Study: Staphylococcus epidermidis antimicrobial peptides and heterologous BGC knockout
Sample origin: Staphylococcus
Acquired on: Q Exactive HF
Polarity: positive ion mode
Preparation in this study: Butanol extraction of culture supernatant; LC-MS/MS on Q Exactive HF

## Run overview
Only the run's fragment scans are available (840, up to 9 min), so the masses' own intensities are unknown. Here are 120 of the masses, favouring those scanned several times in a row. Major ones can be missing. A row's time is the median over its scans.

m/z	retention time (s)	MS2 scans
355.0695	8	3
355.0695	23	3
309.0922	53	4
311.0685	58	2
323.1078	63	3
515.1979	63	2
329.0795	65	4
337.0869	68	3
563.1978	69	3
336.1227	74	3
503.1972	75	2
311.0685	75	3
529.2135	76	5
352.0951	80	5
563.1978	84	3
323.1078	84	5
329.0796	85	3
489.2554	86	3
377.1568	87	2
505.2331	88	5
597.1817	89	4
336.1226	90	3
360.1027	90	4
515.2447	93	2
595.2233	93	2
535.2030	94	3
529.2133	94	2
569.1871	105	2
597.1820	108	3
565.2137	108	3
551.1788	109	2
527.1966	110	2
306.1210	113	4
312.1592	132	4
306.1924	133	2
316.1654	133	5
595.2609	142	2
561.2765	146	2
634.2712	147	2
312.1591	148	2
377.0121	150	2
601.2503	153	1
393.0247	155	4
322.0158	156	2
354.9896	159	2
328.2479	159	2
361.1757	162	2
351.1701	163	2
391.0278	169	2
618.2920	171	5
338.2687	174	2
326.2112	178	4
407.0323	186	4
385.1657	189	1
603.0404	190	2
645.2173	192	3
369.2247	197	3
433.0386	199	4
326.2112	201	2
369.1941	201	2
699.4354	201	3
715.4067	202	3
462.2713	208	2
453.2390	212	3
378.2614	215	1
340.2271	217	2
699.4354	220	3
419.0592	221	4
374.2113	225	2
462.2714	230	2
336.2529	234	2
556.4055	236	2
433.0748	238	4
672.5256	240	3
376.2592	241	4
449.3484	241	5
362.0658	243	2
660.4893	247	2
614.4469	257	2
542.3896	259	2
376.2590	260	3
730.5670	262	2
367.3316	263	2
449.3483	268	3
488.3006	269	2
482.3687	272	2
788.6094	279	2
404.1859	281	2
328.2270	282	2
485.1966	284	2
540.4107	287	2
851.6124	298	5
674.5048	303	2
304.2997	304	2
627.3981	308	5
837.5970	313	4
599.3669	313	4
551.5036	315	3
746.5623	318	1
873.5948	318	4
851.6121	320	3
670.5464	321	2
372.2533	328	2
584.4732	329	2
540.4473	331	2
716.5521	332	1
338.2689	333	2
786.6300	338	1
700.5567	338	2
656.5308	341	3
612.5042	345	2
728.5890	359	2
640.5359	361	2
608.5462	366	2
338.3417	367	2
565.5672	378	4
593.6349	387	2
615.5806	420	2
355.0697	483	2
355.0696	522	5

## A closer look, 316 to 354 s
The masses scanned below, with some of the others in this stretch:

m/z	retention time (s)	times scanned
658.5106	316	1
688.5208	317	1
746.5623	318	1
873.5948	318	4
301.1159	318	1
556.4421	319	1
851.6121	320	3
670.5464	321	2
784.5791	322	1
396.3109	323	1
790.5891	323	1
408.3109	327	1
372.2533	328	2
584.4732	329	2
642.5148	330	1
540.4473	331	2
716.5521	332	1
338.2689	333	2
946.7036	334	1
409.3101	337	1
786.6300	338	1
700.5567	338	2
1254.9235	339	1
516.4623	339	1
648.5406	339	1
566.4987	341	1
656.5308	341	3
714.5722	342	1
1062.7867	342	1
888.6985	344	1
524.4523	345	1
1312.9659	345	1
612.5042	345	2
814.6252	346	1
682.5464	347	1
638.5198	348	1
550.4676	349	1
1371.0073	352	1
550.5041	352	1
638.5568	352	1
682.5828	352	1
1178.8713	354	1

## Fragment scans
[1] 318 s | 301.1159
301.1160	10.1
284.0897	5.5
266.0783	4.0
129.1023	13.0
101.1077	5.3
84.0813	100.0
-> Ion C9H22N2O7P+, likely [M+H]+ of C9H21N2O7P; structure open.
Chance of each structure for C9H21N2O7P [M+H]+: NCCCCC(N)C(=O)OCC(O)COP(=O)(O)O (in silico) 0.18 | none of these 0.82
Fragment ions: 84.0813 = C5H10N+ | 101.1077 = C5H13N2+ | 129.1023 = C6H13N2O+ | 284.0897 = C9H19NO7P+ (NH3 lost) | 301.1160 = precursor

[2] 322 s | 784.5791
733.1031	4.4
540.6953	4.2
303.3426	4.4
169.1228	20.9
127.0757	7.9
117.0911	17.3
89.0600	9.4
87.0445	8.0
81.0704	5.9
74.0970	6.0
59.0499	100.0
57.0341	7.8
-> By mass alone: 169.1228 C10H17O2+, 127.0757 C7H11O2+, 117.0911 C6H13O2+, 89.0600 C4H9O2+, 87.0445 C4H7O2+, 81.0704 C6H9+, 74.0970 C4H12N+, 57.0341 C3H5O+. No formula scored well. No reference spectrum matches.

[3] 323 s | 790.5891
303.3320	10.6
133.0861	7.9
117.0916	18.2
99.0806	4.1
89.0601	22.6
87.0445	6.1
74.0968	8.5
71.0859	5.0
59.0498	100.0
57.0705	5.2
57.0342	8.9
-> [M+NH4]+ of C39H80O14; best candidate, uncertain: CC(O)COC(C)COC(C)COC(C)COC(C)COC(C)COC(C)COC(C)COC(C)COC(C)COC(C)COC(C)COC(C)CO.
Chance of each structure for C39H80O14 [M+NH4]+: CC(O)COC(C)COC(C)COC(C)COC(C)COC(C)COC(C)COC(C)COC(C)COC(C)COC(C)COC(C)COC(C)CO 0.57 | none of these 0.43
Fragment ions: 57.0342 = C3H5O+ | 57.0705 = C4H9+ | 59.0498 = C3H7O+ | 71.0859 = C5H11+ | 87.0445 = C4H7O2+ | 89.0601 = C4H9O2+ | 99.0806 = C6H11O+ | 117.0916 = C6H13O2+ | 133.0861 = C6H13O3+

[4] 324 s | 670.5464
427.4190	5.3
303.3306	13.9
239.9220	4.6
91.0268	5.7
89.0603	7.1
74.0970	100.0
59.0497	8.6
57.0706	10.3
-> By mass alone: 89.0603 C4H9O2+, 74.0970 C4H12N+, 59.0497 C3H7O+. No formula scored well. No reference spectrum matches.

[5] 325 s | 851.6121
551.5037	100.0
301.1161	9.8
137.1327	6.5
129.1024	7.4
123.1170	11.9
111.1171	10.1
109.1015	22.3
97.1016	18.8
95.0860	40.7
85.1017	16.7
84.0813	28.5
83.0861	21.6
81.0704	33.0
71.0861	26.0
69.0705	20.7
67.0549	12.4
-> Ion C44H88N2O11P+, likely [M+H]+ of C44H87N2O11P; structure open. Class: Glycerophospholipids.
Chance of each structure for C44H87N2O11P [M+H]+: CCC(C)CCCCCCCCCCCCC(=O)OCC(COP(=O)(O)OCC(O)COC(=O)C(N)CCCCN)OC(=O)CCCCCCCCCCC(C)CC 0.29 | CCCCCCCCCCCCCCCC(=O)OCC(COP(=O)(O)OCC(O)COC(=O)C(N)CCCCN)OC(=O)CCCCCCCCCCCCCCC 0.17 | CCCCCCCCCCCCCCCCC(=O)OCC(COP(=O)(O)OCC(O)COC(=O)C(N)CCCCN)OC(=O)CCCCCCCCCCCCCC 0.13 | none of these 0.41
Fragment ions: 67.0549 = C5H7+ | 69.0705 = C5H9+ | 71.0861 = C5H11+ | 81.0704 = C6H9+ | 83.0861 = C6H11+ | 84.0813 = C5H10N+ | 85.1017 = C6H13+ | 95.0860 = C7H11+ | 97.1016 = C7H13+ | 109.1015 = C8H13+ | 111.1171 = C8H15+ | 123.1170 = C9H15+ | 129.1024 = C6H13N2O+ | 137.1327 = C10H17+ | 301.1161 = C9H22N2O7P+ | 551.5037 = C35H67O4+

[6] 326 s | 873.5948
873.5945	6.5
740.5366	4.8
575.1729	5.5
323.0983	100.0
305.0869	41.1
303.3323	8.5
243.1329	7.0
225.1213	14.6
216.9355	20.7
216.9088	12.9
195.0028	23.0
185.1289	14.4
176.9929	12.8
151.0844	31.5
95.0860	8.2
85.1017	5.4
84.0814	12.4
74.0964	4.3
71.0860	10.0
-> Elutes with scan 5, and together they fit one molecule, C44H87N2O11P, as [M+H]+ there and [M+Na]+ here. That would make the ion C44H87N2NaO11P+.

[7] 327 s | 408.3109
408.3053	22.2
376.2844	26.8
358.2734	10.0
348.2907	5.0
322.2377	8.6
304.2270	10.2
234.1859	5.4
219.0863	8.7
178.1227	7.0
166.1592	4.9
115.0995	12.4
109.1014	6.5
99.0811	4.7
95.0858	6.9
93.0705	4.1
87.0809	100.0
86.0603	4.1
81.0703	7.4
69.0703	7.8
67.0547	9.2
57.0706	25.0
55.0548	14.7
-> Ion C24H42NO4+, likely [M+H]+ of C24H41NO4; structure open.
Fragment ions: 55.0548 = C4H7+ | 57.0706 = C4H9+ | 67.0547 = C5H7+ | 69.0703 = C5H9+ | 81.0703 = C6H9+ | 86.0603 = C4H8NO+ | 87.0809 = C5H11O+ | 93.0705 = C7H9+ | 95.0858 = C7H11+ | 99.0811 = C6H11O+ | 109.1014 = C8H13+ | 166.1592 = C11H20N+ | 178.1227 = C11H16NO+ | 234.1859 = C15H24NO+ | 304.2270 = C19H30NO2+ | 322.2377 = C19H32NO3+ (C5H10O lost) | 348.2907 = C22H38NO2+ (C2H4O2 lost)

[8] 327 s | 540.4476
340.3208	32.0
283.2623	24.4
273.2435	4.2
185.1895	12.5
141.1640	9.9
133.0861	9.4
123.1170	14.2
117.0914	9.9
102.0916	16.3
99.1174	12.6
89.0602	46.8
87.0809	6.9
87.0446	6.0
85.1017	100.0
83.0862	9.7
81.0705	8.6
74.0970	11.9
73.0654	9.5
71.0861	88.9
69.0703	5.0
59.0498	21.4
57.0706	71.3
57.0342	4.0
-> Tentatively CCCCCCCCCCCCCCOCCOCCOCCOCCOCCOCCOCCO or a related isomer (C28H58O8, [M+NH4]+). Class: Organooxygen compounds. This scan alone may not settle the call.
Chance of each structure for C28H58O8 [M+NH4]+: CCCCCCCCCCCCCCOCCOCCOCCOCCOCCOCCOCCO 0.23 | CCCCCCCCCCCCOCC(C)OCC(C)OCCOCCOCCOCCOCCO 0.14 | CCCCCCCCCCCCCOCC(C)OCCOCCOCCOCCOCCOCCO 0.08 | none of these 0.55
Fragment ions: 57.0342 = C3H5O+ | 57.0706 = C4H9+ | 59.0498 = C3H7O+ | 69.0703 = C5H9+ | 71.0861 = C5H11+ | 73.0654 = C4H9O+ | 81.0705 = C6H9+ | 83.0862 = C6H11+ | 85.1017 = C6H13+ | 87.0446 = C4H7O2+ | 87.0809 = C5H11O+ | 99.1174 = C7H15+ | 117.0914 = C6H13O2+ | 123.1170 = C9H15+ | 141.1640 = C10H21+ | 273.2435 = C16H33O3+

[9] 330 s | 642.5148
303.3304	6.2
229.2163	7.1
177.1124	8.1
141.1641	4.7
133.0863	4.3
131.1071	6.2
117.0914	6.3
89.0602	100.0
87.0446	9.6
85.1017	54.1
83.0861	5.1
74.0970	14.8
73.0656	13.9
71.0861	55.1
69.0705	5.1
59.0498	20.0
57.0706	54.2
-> Ion C33H72NO10+, likely [M+NH4]+ of C33H68O10; structure open.
Chance of each structure for C33H68O10 [M+NH4]+: CCCCCCCCCCCCOCC(C)OCC(C)OCC(C)OCCOCCOCCOCCOCCOCCO 0.15 | CCCCCCCCCCCCCOCC(C)OCC(C)OCCOCCOCCOCCOCCOCCOCCO 0.06 | none of these 0.79
Fragment ions: 57.0706 = C4H9+ | 59.0498 = C3H7O+ | 69.0705 = C5H9+ | 71.0861 = C5H11+ | 73.0656 = C4H9O+ | 83.0861 = C6H11+ | 85.1017 = C6H13+ | 87.0446 = C4H7O2+ | 89.0602 = C4H9O2+ | 117.0914 = C6H13O2+ | 131.1071 = C7H15O2+ | 133.0863 = C6H13O3+ | 141.1641 = C10H21+ | 177.1124 = C8H17O4+ | 229.2163 = C14H29O2+

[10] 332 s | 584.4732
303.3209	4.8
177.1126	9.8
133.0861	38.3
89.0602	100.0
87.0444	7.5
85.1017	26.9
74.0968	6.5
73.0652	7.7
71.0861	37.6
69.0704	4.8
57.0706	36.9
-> Tentatively CCCCCCCCCCCCCCOCCOCCOCCOCCOCCOCCOCCOCCO or a related isomer (C30H62O9, [M+NH4]+). Class: Organooxygen compounds.
Fragment ions: 57.0706 = C4H9+ | 69.0704 = C5H9+ | 71.0861 = C5H11+ | 73.0652 = C4H9O+ | 85.1017 = C6H13+ | 87.0444 = C4H7O2+ | 89.0602 = C4H9O2+ | 133.0861 = C6H13O3+ | 177.1126 = C8H17O4+

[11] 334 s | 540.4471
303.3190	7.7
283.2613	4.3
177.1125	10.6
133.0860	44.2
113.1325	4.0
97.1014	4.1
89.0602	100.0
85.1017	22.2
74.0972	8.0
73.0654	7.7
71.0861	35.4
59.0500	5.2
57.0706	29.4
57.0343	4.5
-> Tentatively CCCCCCCCCCCCCCOCCOCCOCCOCCOCCOCCOCCO or a related isomer (C28H58O8, [M+NH4]+).
Fragment ions: 57.0343 = C3H5O+ | 57.0706 = C4H9+ | 59.0500 = C3H7O+ | 71.0861 = C5H11+ | 73.0654 = C4H9O+ | 85.1017 = C6H13+ | 97.1014 = C7H13+ | 113.1325 = C8H17+

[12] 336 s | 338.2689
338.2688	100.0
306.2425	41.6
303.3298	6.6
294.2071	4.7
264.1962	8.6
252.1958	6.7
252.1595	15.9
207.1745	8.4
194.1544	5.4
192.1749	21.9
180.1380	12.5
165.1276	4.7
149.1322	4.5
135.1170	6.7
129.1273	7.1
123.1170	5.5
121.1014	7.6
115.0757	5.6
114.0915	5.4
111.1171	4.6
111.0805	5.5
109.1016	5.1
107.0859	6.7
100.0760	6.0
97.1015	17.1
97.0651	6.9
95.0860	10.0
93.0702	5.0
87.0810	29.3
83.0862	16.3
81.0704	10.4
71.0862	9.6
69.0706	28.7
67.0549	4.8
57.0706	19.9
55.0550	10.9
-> Composition C20H36NO3+; not identified further.
Fragment ions: 55.0550 = C4H7+ | 57.0706 = C4H9+ | 67.0549 = C5H7+ | 69.0706 = C5H9+ | 71.0862 = C5H11+ | 81.0704 = C6H9+ | 83.0862 = C6H11+ | 87.0810 = C5H11O+ | 93.0702 = C7H9+ | 95.0860 = C7H11+ | 97.0651 = C6H9O+ | 97.1015 = C7H13+ | 100.0760 = C5H10NO+ | 107.0859 = C8H11+ | 109.1016 = C8H13+ | 111.0805 = C7H11O+ | 111.1171 = C8H15+ | 114.0915 = C6H12NO+ | 115.0757 = C6H11O2+ | 121.1014 = C9H13+ | 123.1170 = C9H15+ | 129.1273 = C8H17O+ | 135.1170 = C10H15+ | 149.1322 = C11H17+ | 165.1276 = C11H17O+ | 180.1380 = C11H18NO+ | 192.1749 = C13H22N+ | 194.1544 = C12H20NO+ | 207.1745 = C14H23O+ | 252.1595 = C14H22NO3+ (C6H14 lost) | 252.1958 = C15H26NO2+ (C5H10O lost) | 264.1962 = C16H26NO2+ (C4H10O lost) | 294.2071 = C17H28NO3+ (C3H8 lost) | 338.2688 = precursor

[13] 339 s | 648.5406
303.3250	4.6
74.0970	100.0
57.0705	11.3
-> Formula candidates: C36H74NO8+, score 0.57. Under C36H74NO8+: peaks explained: 74.0970 C4H12N+, 57.0705 C4H9+. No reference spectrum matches.

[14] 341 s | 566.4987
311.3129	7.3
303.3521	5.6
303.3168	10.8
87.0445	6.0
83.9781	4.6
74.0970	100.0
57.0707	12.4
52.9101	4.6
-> By mass alone: 87.0445 C4H7O2+, 74.0970 C4H12N+. No formula scored well. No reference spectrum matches.

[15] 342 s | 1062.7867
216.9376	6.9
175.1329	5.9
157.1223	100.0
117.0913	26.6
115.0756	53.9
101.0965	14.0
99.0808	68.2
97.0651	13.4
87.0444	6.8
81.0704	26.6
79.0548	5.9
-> By mass alone: 157.1223 C9H17O2+, 117.0913 C6H13O2+, 115.0756 C6H11O2+, 101.0965 C6H13O+, 99.0808 C6H11O+, 97.0651 C6H9O+, 87.0444 C4H7O2+, 81.0704 C6H9+, 79.0548 C6H7+. No formula scored well. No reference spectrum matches.

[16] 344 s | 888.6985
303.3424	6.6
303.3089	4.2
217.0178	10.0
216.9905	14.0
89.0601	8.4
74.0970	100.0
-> By mass alone: 89.0601 C4H9O2+, 74.0970 C4H12N+. No formula scored well. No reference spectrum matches.

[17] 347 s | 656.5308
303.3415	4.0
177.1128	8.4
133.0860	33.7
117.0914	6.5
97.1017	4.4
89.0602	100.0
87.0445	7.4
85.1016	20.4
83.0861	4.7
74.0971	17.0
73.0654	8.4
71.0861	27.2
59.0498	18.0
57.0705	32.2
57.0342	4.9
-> Likely CCCCCCCCCCCCCCCCOCCOCCOCCOCCOCCOCCOCCOCCOCCO or a close isomer (C34H70O10, [M+NH4]+). Class: Organooxygen compounds.
Fragment ions: 57.0342 = C3H5O+ | 57.0705 = C4H9+ | 59.0498 = C3H7O+ | 71.0861 = C5H11+ | 73.0654 = C4H9O+ | 83.0861 = C6H11+ | 85.1016 = C6H13+ | 87.0445 = C4H7O2+ | 97.1017 = C7H13+ | 117.0914 = C6H13O2+

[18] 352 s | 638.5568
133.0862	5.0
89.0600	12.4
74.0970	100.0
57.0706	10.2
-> By mass alone: 89.0600 C4H9O2+, 74.0970 C4H12N+. No formula scored well. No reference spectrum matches.

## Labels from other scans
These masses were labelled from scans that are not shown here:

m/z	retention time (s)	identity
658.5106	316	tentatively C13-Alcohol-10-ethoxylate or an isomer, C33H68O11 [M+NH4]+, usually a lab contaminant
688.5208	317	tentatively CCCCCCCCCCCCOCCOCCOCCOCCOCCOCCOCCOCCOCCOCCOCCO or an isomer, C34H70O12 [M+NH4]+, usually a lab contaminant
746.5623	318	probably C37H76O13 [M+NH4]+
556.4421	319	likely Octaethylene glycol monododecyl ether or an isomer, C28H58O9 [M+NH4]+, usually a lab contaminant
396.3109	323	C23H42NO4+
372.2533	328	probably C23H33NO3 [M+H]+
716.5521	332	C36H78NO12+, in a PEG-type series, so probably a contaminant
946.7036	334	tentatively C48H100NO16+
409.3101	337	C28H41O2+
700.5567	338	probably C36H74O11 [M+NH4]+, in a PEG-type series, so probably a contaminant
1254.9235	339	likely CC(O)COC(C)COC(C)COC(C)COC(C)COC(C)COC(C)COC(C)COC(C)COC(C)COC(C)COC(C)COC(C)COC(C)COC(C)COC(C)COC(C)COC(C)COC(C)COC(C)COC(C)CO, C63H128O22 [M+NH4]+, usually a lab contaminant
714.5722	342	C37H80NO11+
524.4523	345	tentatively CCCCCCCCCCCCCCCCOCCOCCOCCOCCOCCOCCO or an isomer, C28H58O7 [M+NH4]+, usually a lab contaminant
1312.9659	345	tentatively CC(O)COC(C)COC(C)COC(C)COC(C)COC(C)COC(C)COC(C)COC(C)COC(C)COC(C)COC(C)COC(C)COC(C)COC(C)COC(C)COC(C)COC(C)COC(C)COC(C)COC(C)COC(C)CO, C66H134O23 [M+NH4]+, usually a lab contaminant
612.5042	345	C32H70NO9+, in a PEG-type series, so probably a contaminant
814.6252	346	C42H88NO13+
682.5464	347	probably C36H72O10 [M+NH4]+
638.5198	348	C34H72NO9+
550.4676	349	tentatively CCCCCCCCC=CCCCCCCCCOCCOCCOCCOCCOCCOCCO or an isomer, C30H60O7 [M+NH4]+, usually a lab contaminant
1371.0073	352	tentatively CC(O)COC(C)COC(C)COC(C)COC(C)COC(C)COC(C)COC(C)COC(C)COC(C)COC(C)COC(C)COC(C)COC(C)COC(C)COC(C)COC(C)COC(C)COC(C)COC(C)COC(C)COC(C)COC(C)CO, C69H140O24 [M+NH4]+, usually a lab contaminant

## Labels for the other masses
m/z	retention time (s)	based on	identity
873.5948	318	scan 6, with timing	probably [M+Na]+ of the molecule that gives 851.6121 (C44H87N2O11P)
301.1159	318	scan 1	probably C9H21N2O7P [M+H]+
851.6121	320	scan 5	probably C44H87N2O11P [M+H]+
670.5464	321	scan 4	unknown
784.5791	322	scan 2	unknown
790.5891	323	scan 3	tentatively CC(O)COC(C)COC(C)COC(C)COC(C)COC(C)COC(C)COC(C)COC(C)COC(C)COC(C)COC(C)COC(C)CO, C39H80O14 [M+NH4]+, usually a lab contaminant
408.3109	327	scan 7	probably C24H41NO4 [M+H]+
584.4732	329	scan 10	tentatively CCCCCCCCCCCCCCOCCOCCOCCOCCOCCOCCOCCOCCO or an isomer, C30H62O9 [M+NH4]+, usually a lab contaminant
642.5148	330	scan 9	probably C33H68O10 [M+NH4]+
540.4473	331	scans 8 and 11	tentatively CCCCCCCCCCCCCCOCCOCCOCCOCCOCCOCCOCCO or an isomer, C28H58O8 [M+NH4]+, usually a lab contaminant
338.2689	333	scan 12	C20H36NO3+
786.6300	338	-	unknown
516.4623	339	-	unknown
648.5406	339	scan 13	unknown
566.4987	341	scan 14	unknown
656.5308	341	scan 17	likely CCCCCCCCCCCCCCCCOCCOCCOCCOCCOCCOCCOCCOCCOCCO or an isomer, C34H70O10 [M+NH4]+, usually a lab contaminant
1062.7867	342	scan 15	unknown
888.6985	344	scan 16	unknown
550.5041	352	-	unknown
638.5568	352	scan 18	unknown
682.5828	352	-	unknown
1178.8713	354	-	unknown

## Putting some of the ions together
- At 320 s, 2 masses probably come from one molecule, C44H87N2O11P: 851.6121 [M+H]+ and 873.5948 [M+Na]+.